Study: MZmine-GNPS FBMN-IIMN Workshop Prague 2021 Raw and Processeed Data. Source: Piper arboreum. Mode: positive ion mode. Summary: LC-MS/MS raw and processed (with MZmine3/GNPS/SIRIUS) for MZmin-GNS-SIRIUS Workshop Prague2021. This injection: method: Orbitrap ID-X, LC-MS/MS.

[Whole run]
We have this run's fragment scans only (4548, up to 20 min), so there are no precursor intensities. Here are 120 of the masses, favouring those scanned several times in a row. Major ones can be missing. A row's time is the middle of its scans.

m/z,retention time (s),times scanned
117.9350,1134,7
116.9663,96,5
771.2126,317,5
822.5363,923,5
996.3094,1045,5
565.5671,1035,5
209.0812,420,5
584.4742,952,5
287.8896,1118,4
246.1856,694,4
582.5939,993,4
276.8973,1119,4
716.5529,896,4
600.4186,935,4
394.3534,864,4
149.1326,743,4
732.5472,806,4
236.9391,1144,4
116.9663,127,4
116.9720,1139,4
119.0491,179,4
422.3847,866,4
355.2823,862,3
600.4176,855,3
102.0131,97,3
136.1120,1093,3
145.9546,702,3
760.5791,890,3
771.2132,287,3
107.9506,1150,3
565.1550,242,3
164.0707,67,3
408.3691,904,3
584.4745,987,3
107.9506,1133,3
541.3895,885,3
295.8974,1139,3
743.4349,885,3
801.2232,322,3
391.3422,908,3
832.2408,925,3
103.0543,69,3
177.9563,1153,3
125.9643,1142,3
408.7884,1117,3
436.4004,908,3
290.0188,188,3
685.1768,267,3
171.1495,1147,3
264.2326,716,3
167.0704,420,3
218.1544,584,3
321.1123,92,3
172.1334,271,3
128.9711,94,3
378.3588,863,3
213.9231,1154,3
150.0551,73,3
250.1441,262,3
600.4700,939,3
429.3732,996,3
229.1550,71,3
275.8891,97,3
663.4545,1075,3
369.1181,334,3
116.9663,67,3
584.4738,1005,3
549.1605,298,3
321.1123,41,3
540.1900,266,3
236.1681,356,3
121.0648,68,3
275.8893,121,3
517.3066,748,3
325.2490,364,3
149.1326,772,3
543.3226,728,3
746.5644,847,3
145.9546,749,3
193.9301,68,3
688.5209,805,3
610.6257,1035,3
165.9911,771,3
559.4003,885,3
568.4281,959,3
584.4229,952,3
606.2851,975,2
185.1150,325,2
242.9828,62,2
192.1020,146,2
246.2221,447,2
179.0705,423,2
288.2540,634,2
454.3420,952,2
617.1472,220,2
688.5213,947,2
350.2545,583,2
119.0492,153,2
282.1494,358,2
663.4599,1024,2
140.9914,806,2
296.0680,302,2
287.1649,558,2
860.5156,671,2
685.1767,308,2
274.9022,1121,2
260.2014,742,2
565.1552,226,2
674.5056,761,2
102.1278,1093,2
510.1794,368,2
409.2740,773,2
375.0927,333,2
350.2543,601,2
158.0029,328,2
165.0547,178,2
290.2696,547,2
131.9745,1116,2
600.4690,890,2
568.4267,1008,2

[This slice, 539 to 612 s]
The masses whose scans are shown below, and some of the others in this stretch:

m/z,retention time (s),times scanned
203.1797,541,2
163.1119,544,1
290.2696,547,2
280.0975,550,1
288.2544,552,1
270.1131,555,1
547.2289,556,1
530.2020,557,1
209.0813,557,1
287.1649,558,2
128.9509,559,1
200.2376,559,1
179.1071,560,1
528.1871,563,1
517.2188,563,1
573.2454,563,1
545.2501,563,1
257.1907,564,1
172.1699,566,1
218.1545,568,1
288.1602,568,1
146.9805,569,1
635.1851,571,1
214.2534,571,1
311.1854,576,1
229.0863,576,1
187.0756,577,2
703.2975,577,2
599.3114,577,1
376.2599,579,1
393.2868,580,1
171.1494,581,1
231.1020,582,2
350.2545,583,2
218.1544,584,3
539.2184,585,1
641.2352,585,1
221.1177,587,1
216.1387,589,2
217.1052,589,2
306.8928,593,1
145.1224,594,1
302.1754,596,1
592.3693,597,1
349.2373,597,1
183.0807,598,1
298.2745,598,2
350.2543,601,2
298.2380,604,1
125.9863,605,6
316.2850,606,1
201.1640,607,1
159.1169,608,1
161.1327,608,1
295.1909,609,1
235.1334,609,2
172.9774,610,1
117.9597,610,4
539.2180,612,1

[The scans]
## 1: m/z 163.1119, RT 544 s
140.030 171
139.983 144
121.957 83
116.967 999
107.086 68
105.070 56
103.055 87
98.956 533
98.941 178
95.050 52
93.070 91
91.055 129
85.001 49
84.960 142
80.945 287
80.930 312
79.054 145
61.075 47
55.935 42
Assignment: Best ion formula, uncertain: C11H15O+. Some main peaks are unassigned, so the spectrum may be mixed.

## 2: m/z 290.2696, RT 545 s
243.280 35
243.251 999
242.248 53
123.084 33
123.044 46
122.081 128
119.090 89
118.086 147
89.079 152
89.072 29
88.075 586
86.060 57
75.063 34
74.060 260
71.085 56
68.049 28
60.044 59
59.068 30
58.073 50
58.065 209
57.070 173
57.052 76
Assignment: Best ion formula, uncertain: C16H36NO3+. Estimated probability 0.61.
Peak formulas, by exact mass: 57.070: C4H9+; 58.065: C3H8N+; 60.044: C2H6NO+; 71.085: C5H11+; 74.060: C3H8NO+; 86.060: C4H8NO+; 88.075: C4H10NO+; 118.086: C5H12NO2+; 122.081: C4H12NO3+; 242.248: C15H32NO+ loss of CH4O2

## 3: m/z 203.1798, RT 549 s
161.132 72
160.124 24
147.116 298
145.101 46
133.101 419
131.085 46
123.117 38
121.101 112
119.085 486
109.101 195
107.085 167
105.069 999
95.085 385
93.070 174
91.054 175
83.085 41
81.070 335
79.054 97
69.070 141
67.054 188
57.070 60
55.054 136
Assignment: Composition C15H23+; not identified further. Estimated probability 1.00.
Peak formulas, by exact mass: 55.054: C4H7+; 57.070: C4H9+; 67.054: C5H7+; 69.070: C5H9+; 79.054: C6H7+; 81.070: C6H9+; 83.085: C6H11+; 91.054: C7H7+; 93.070: C7H9+; 95.085: C7H11+; 105.069: C8H9+ loss of C7H14; 107.085: C8H11+ loss of C7H12; 109.101: C8H13+ loss of C7H10; 119.085: C9H11+ loss of C6H12; 121.101: C9H13+ loss of C6H10; 131.085: C10H11+ loss of C5H12; 133.101: C10H13+ loss of C5H10; 145.101: C11H13+ loss of C4H10; 147.116: C11H15+ loss of C4H8; 161.132: C12H17+ loss of C3H6

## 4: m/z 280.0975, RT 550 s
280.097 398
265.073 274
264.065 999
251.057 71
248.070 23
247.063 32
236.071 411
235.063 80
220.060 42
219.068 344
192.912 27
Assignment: Likely formula C17H13NO3 ([M+H]+, ion C17H14NO3+). Estimated probability 0.94.
Candidates for C17H13NO3 [M+H]+, with the chance of each: 22% Aristolactam BII, COc1cc2c3c(cc4ccccc4c3c1OC)N=C2O; 7% COc1cc2ccnc3c2c(c1OC)-c1cc(O)ccc1-3; 4% COc1cc2ccnc3c2c(c1OC)-c1c(O)cccc1-3; 67% other
Peak formulas, by exact mass: 219.068: C15H9NO+•; 236.071: C15H10NO2+ loss of C2H4O; 264.065: C16H10NO3+ loss of CH4; 265.073: C16H11NO3+•; 280.097: C17H14NO3+ precursor

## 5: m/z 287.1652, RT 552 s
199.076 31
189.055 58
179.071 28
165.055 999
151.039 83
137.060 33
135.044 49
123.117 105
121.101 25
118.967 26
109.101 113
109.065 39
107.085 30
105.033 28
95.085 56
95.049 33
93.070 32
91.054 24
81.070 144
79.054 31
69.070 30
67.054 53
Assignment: Composition C18H23O3+; not identified further. Estimated probability 0.93.
Peak formulas, by exact mass: 67.054: C5H7+; 81.070: C6H9+; 95.085: C7H11+; 109.101: C8H13+; 123.117: C9H15+; 135.044: C8H7O2+; 151.039: C8H7O3+; 165.055: C9H9O3+; 189.055: C11H9O3+ loss of C7H14

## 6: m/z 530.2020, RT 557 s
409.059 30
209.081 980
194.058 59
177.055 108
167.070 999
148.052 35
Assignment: Best ion formula, uncertain: C27H32NO10+. Estimated probability 0.70.
Peak formulas, by exact mass: 167.070: C9H11O3+; 177.055: C10H9O3+; 209.081: C11H13O4+

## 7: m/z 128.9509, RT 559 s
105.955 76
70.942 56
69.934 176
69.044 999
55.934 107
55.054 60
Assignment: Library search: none. No formula scored well.

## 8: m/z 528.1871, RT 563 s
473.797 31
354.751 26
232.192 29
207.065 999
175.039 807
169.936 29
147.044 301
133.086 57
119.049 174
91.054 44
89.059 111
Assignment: Composition C27H30NO10+; not identified further. Estimated probability 0.94.
Peak formulas, by exact mass: 89.059: C4H9O2+; 91.054: C7H7+; 119.049: C8H7O+; 133.086: C6H13O3+; 147.044: C9H7O2+; 175.039: C10H7O3+; 207.065: C11H11O4+

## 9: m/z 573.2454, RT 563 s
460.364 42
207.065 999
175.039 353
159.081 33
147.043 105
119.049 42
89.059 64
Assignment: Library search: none. Formula candidates: C29H37N2O10+, score 0.27. By mass alone: 89.059 C4H9O2+.

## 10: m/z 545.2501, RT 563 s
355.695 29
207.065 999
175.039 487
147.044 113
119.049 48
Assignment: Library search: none. Formula candidates: C28H37N2O9+, score 0.30.

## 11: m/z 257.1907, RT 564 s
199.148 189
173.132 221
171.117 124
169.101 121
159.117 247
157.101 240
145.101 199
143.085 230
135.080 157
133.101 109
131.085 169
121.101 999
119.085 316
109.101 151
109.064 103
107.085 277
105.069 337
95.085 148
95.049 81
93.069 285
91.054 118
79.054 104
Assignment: Composition C18H25O+; not identified further. Estimated probability 1.00.
Peak formulas, by exact mass: 79.054: C6H7+; 91.054: C7H7+; 93.069: C7H9+; 95.049: C6H7O+; 95.085: C7H11+; 105.069: C8H9+; 107.085: C8H11+; 109.064: C7H9O+; 109.101: C8H13+; 119.085: C9H11+; 121.101: C9H13+; 131.085: C10H11+; 133.101: C10H13+; 135.080: C9H11O+; 143.085: C11H11+; 145.101: C11H13+; 157.101: C12H13+; 159.117: C12H15+ loss of C6H10O; 169.101: C13H13+ loss of C5H12O; 171.117: C13H15+ loss of C5H10O; 173.132: C13H17+ loss of C5H8O; 199.148: C15H19+ loss of C3H6O

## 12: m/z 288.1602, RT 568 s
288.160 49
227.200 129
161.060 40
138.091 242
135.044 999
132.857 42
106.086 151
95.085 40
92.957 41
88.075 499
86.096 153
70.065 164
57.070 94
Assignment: Tentative: Piperanine (C17H21NO3, [M+H]+), O=C(C=CCCc1ccc2c(c1)OCO2)N1CCCCC1, or a close isomer.
Peak formulas, by exact mass: 86.096: C5H12N+; 88.075: C4H10NO+; 106.086: C4H12NO2+; 135.044: C8H7O2+; 138.091: C8H12NO+; 161.060: C10H9O2+; 288.160: C17H22NO3+ precursor

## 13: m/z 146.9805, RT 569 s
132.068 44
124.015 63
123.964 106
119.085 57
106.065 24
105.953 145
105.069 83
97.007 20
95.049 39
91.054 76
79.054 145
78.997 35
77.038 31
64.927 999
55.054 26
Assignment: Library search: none. No formula scored well.

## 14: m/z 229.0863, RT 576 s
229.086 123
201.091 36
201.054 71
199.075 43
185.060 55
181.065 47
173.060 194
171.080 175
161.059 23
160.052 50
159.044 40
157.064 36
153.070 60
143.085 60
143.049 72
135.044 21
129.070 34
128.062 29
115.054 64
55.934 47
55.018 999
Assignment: Composition C14H13O3+; not identified further. Estimated probability 0.99.
Peak formulas, by exact mass: 55.018: C3H3O+; 115.054: C9H7+; 143.049: C10H7O+ loss of C4H6O2; 143.085: C11H11+ loss of C3H2O3; 153.070: C12H9+ loss of C2H4O3; 159.044: C10H7O2+ loss of C4H6O; 171.080: C12H11O+ loss of C2H2O2; 173.060: C11H9O2+ loss of C3H4O; 181.065: C13H9O+ loss of CH4O2; 185.060: C12H9O2+ loss of C2H4O; 199.075: C13H11O2+ loss of CH2O; 201.054: C12H9O3+ loss of C2H4; 229.086: C14H13O3+ precursor

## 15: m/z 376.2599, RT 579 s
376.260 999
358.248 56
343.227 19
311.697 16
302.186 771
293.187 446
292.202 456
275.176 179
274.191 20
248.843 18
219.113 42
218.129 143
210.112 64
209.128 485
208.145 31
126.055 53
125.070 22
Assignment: Composition C21H34N3O3+; not identified further. Estimated probability 0.94.
Peak formulas, by exact mass: 126.055: C6H8NO2+; 209.128: C11H17N2O2+; 210.112: C11H16NO3+; 218.129: C12H16N3O+; 275.176: C16H23N2O2+; 292.202: C18H28O3+•; 293.187: C19H23N3+•; 302.186: C17H24N3O2+ loss of C4H10O; 358.248: C21H32N3O2+ loss of H2O; 376.260: C21H34N3O3+ precursor

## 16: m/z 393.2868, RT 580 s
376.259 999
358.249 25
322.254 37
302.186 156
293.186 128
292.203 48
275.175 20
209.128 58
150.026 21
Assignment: Tentatively CC(C)(C)C(=O)Nc1cc(NC(=O)C(C)(C)C)cc(NC(=O)C(C)(C)C)c1 (C21H33N3O3, [M+NH4]+). Estimated probability 0.64.
Candidates for C21H33N3O3 [M+NH4]+, with the chance of each: 64% CC(C)(C)C(=O)Nc1cc(NC(=O)C(C)(C)C)cc(NC(=O)C(C)(C)C)c1; 5% N-[3,5-bis(2-methylbutanoylamino)phenyl]-2-methylbutanamide, CCC(C)C(=O)Nc1cc(NC(=O)C(C)CC)cc(NC(=O)C(C)CC)c1; 31% other
Peak formulas, by exact mass: 209.128: C11H17N2O2+; 293.186: C16H25N2O3+; 302.186: C19H26O3+•; 376.259: C21H34N3O3+ loss of NH3

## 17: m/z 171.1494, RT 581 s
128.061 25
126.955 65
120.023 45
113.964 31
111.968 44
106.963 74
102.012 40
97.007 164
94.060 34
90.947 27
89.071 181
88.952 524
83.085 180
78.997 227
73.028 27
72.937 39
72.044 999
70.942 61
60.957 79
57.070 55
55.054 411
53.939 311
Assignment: Likely formula C9H18N2O ([M+H]+, ion C9H19N2O+). Estimated probability 0.96.
Candidates for C9H18N2O [M+H]+, with the chance of each: 45% 3-Cyclohexyl-1,1-dimethylurea, CN(C)C(=O)NC1CCCCC1; 55% other
Peak formulas, by exact mass: 55.054: C4H7+; 57.070: C4H9+; 72.044: C3H6NO+ loss of C6H13N; 83.085: C6H11+ loss of C3H8N2O; 89.071: C3H9N2O+ loss of C6H10

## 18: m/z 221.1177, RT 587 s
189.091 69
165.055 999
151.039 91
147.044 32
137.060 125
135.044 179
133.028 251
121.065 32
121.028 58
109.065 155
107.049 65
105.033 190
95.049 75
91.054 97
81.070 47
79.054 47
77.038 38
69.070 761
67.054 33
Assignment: Composition C13H17O3+; not identified further. Estimated probability 1.00.
Peak formulas, by exact mass: 69.070: C5H9+; 79.054: C6H7+; 81.070: C6H9+; 91.054: C7H7+; 95.049: C6H7O+; 105.033: C7H5O+; 107.049: C7H7O+; 109.065: C7H9O+; 121.028: C7H5O2+; 133.028: C8H5O2+ loss of C5H12O; 135.044: C8H7O2+ loss of C5H10O; 137.060: C8H9O2+ loss of C5H8O; 151.039: C8H7O3+ loss of C5H10; 165.055: C9H9O3+ loss of C4H8; 189.091: C12H13O2+ loss of CH4O

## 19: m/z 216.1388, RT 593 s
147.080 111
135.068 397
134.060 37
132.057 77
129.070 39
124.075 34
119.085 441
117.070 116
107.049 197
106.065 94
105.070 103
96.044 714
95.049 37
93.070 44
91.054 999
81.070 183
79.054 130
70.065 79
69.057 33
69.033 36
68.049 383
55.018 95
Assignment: Likely formula C14H17NO ([M+H]+, ion C14H18NO+). Estimated probability 0.95.
Candidates for C14H17NO [M+H]+, with the chance of each: 14% CC=CC=CC=CC=CC(=O)N1C=CCC1 (in silico); 86% other
Peak formulas, by exact mass: 55.018: C3H3O+; 68.049: C4H6N+; 70.065: C4H8N+; 79.054: C6H7+; 81.070: C6H9+; 91.054: C7H7+; 93.070: C7H9+; 96.044: C5H6NO+; 105.070: C8H9+; 106.065: C7H8N+; 107.049: C7H7O+; 117.070: C9H9+ loss of C5H9NO; 119.085: C9H11+ loss of C5H7NO; 135.068: C8H9NO+•; 147.080: C10H11O+ loss of C4H7N

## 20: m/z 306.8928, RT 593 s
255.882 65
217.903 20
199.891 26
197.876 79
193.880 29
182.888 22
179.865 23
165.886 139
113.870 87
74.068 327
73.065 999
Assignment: Reads as inorganic or metal-containing ion. Estimated probability 0.80.

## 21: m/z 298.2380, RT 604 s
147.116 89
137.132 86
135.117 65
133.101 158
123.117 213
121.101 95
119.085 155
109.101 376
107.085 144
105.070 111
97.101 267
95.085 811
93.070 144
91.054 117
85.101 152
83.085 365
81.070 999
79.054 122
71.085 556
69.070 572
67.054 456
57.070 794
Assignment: Composition C17H32NO3+; not identified further. Estimated probability 1.00.
Peak formulas, by exact mass: 57.070: C4H9+; 67.054: C5H7+; 69.070: C5H9+; 71.085: C5H11+; 79.054: C6H7+; 81.070: C6H9+; 83.085: C6H11+; 85.101: C6H13+; 91.054: C7H7+; 93.070: C7H9+; 95.085: C7H11+; 97.101: C7H13+; 105.070: C8H9+; 107.085: C8H11+; 109.101: C8H13+; 119.085: C9H11+; 121.101: C9H13+; 123.117: C9H15+; 133.101: C10H13+; 135.117: C10H15+; 137.132: C10H17+; 147.116: C11H15+

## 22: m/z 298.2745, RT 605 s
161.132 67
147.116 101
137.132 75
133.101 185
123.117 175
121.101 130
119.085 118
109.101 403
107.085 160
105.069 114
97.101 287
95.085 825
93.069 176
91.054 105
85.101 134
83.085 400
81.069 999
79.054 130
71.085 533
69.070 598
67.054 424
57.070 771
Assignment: Composition C18H36NO2+; not identified further. Estimated probability 1.00.
Peak formulas, by exact mass: 57.070: C4H9+; 67.054: C5H7+; 69.070: C5H9+; 71.085: C5H11+; 79.054: C6H7+; 81.069: C6H9+; 83.085: C6H11+; 85.101: C6H13+; 91.054: C7H7+; 93.069: C7H9+; 95.085: C7H11+; 97.101: C7H13+; 105.069: C8H9+; 107.085: C8H11+; 109.101: C8H13+; 119.085: C9H11+; 121.101: C9H13+; 123.117: C9H15+; 133.101: C10H13+; 137.132: C10H17+; 147.116: C11H15+; 161.132: C12H17+

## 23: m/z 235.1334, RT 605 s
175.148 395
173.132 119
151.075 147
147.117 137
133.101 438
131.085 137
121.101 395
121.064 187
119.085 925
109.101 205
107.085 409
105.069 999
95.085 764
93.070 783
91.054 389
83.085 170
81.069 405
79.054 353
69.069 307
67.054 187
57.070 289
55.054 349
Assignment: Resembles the [M+H]+ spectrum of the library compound (CC1=CC(=O)C(=O)C(C)CC(CO)C(C)CC2C=C(C)C2CC1, m/z 319.2268); the precursor differs by -C6H12. Likely C14H18O3, observed as [M+H]+. The link is tentative.
Peak formulas, by exact mass: 55.054: C4H7+; 67.054: C5H7+; 69.069: C5H9+; 79.054: C6H7+; 81.069: C6H9+; 91.054: C7H7+; 93.070: C7H9+; 95.085: C7H11+; 105.069: C8H9+; 107.085: C8H11+; 109.101: C8H13+; 119.085: C9H11+; 121.101: C9H13+; 131.085: C10H11+; 133.101: C10H13+; 147.117: C11H15+ loss of C3H4O3; 173.132: C13H17+ loss of CH2O3

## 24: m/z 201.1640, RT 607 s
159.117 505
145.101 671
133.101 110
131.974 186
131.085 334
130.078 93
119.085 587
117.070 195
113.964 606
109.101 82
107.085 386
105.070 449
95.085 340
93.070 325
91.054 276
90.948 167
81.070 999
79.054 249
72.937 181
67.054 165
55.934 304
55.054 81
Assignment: Composition C15H21+; not identified further. Estimated probability 1.00.
Peak formulas, by exact mass: 55.054: C4H7+; 67.054: C5H7+; 79.054: C6H7+; 81.070: C6H9+; 91.054: C7H7+; 93.070: C7H9+; 95.085: C7H11+; 105.070: C8H9+ loss of C7H12; 107.085: C8H11+ loss of C7H10; 109.101: C8H13+ loss of C7H8; 117.070: C9H9+ loss of C6H12; 119.085: C9H11+ loss of C6H10; 131.085: C10H11+ loss of C5H10; 133.101: C10H13+ loss of C5H8; 145.101: C11H13+ loss of C4H8; 159.117: C12H15+ loss of C3H6

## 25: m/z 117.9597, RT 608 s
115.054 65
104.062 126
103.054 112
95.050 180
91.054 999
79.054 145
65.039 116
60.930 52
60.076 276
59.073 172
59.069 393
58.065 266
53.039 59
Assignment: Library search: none. No formula scored well.

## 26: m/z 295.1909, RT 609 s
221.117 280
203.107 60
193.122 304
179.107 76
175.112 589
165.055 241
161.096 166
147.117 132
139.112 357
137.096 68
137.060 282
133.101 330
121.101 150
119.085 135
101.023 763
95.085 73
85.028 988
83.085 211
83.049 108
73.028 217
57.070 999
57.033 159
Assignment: Composition C17H27O4+; not identified further. Estimated probability 1.00.
Peak formulas, by exact mass: 57.033: C3H5O+; 57.070: C4H9+; 73.028: C3H5O2+; 83.049: C5H7O+; 83.085: C6H11+; 85.028: C4H5O2+; 95.085: C7H11+; 101.023: C4H5O3+; 119.085: C9H11+; 121.101: C9H13+; 133.101: C10H13+; 137.060: C8H9O2+; 137.096: C9H13O+; 139.112: C9H15O+; 147.117: C11H15+; 161.096: C11H13O+; 165.055: C9H9O3+; 175.112: C12H15O+; 179.107: C11H15O2+; 193.122: C12H17O2+; 221.117: C13H17O3+ loss of C4H10O

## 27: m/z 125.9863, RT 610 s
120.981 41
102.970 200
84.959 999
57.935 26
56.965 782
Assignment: Reads as calcium adduct ion (CaC3H4NO2+). Estimated probability 0.65.

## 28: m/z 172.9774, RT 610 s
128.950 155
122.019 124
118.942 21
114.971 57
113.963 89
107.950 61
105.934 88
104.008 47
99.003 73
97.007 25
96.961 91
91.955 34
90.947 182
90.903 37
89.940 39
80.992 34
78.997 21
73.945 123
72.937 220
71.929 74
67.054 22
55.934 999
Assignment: Reads as inorganic or metal-containing ion. Estimated probability 0.80.

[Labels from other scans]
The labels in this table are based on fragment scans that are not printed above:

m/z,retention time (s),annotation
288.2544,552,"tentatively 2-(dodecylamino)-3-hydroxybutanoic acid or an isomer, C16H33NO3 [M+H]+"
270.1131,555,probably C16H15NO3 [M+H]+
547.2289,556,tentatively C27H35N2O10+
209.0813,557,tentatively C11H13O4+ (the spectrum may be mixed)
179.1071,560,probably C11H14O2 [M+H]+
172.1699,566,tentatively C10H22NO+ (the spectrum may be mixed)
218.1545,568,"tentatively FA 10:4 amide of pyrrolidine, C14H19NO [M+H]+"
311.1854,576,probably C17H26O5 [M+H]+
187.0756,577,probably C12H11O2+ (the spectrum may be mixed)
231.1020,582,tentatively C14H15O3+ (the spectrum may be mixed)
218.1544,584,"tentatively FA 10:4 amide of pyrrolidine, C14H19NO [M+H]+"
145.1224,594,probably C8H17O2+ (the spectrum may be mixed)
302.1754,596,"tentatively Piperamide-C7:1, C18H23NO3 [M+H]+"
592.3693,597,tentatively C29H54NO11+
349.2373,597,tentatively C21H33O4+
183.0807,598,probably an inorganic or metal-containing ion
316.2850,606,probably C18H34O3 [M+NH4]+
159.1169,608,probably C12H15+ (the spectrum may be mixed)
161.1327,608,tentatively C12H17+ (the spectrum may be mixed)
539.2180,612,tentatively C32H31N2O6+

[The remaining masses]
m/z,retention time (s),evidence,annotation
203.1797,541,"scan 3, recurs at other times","C15H23+ (perhaps background, or a peak's tail)"
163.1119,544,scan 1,tentatively C11H15O+ (the spectrum may be mixed)
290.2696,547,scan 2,tentatively C16H36NO3+
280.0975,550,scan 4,probably C17H13NO3 [M+H]+
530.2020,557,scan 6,tentatively C27H32NO10+
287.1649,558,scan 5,C18H23O3+
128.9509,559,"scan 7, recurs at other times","unknown (perhaps background, or a peak's tail)"
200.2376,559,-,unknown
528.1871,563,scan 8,C27H30NO10+
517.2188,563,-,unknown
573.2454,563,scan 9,unknown
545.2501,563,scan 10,unknown
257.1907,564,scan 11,C18H25O+
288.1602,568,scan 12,"tentatively Piperanine or an isomer, C17H21NO3 [M+H]+"
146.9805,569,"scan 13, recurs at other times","unknown (perhaps background, or a peak's tail)"
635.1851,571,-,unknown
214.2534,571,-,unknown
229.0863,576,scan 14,C14H13O3+
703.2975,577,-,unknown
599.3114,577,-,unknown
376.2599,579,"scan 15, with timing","probably [M+H]+ of the molecule that gives 393.2868 (C21H33N3O3), usually a lab contaminant"
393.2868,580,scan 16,"tentatively CC(C)(C)C(=O)Nc1cc(NC(=O)C(C)(C)C)cc(NC(=O)C(C)(C)C)c1, C21H33N3O3 [M+NH4]+, usually a lab contaminant"
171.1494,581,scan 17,probably C9H18N2O [M+H]+
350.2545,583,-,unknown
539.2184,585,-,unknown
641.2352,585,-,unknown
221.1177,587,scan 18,C13H17O3+
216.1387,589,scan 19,probably C14H17NO [M+H]+
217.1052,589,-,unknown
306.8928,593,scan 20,probably an inorganic or metal-containing ion
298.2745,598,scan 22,C18H36NO2+
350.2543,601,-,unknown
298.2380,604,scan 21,C17H32NO3+
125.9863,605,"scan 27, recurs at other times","probably a calcium adduct ion (perhaps background, or a peak's tail)"
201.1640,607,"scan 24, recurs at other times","C15H21+ (perhaps background, or a peak's tail)"
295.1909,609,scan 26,C17H27O4+
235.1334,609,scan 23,probably C14H18O3 [M+H]+
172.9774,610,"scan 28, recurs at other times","probably an inorganic or metal-containing ion (perhaps background, or a peak's tail)"
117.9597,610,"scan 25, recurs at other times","unknown (perhaps background, or a peak's tail)"

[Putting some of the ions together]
- At 580 s, 2 masses probably come from one molecule, tentatively CC(C)(C)C(=O)Nc1cc(NC(=O)C(C)(C)C)cc(NC(=O)C(C)(C)C)c1 (C21H33N3O3), usually a lab contaminant: 393.2868 [M+NH4]+ and 376.2599 [M+H]+.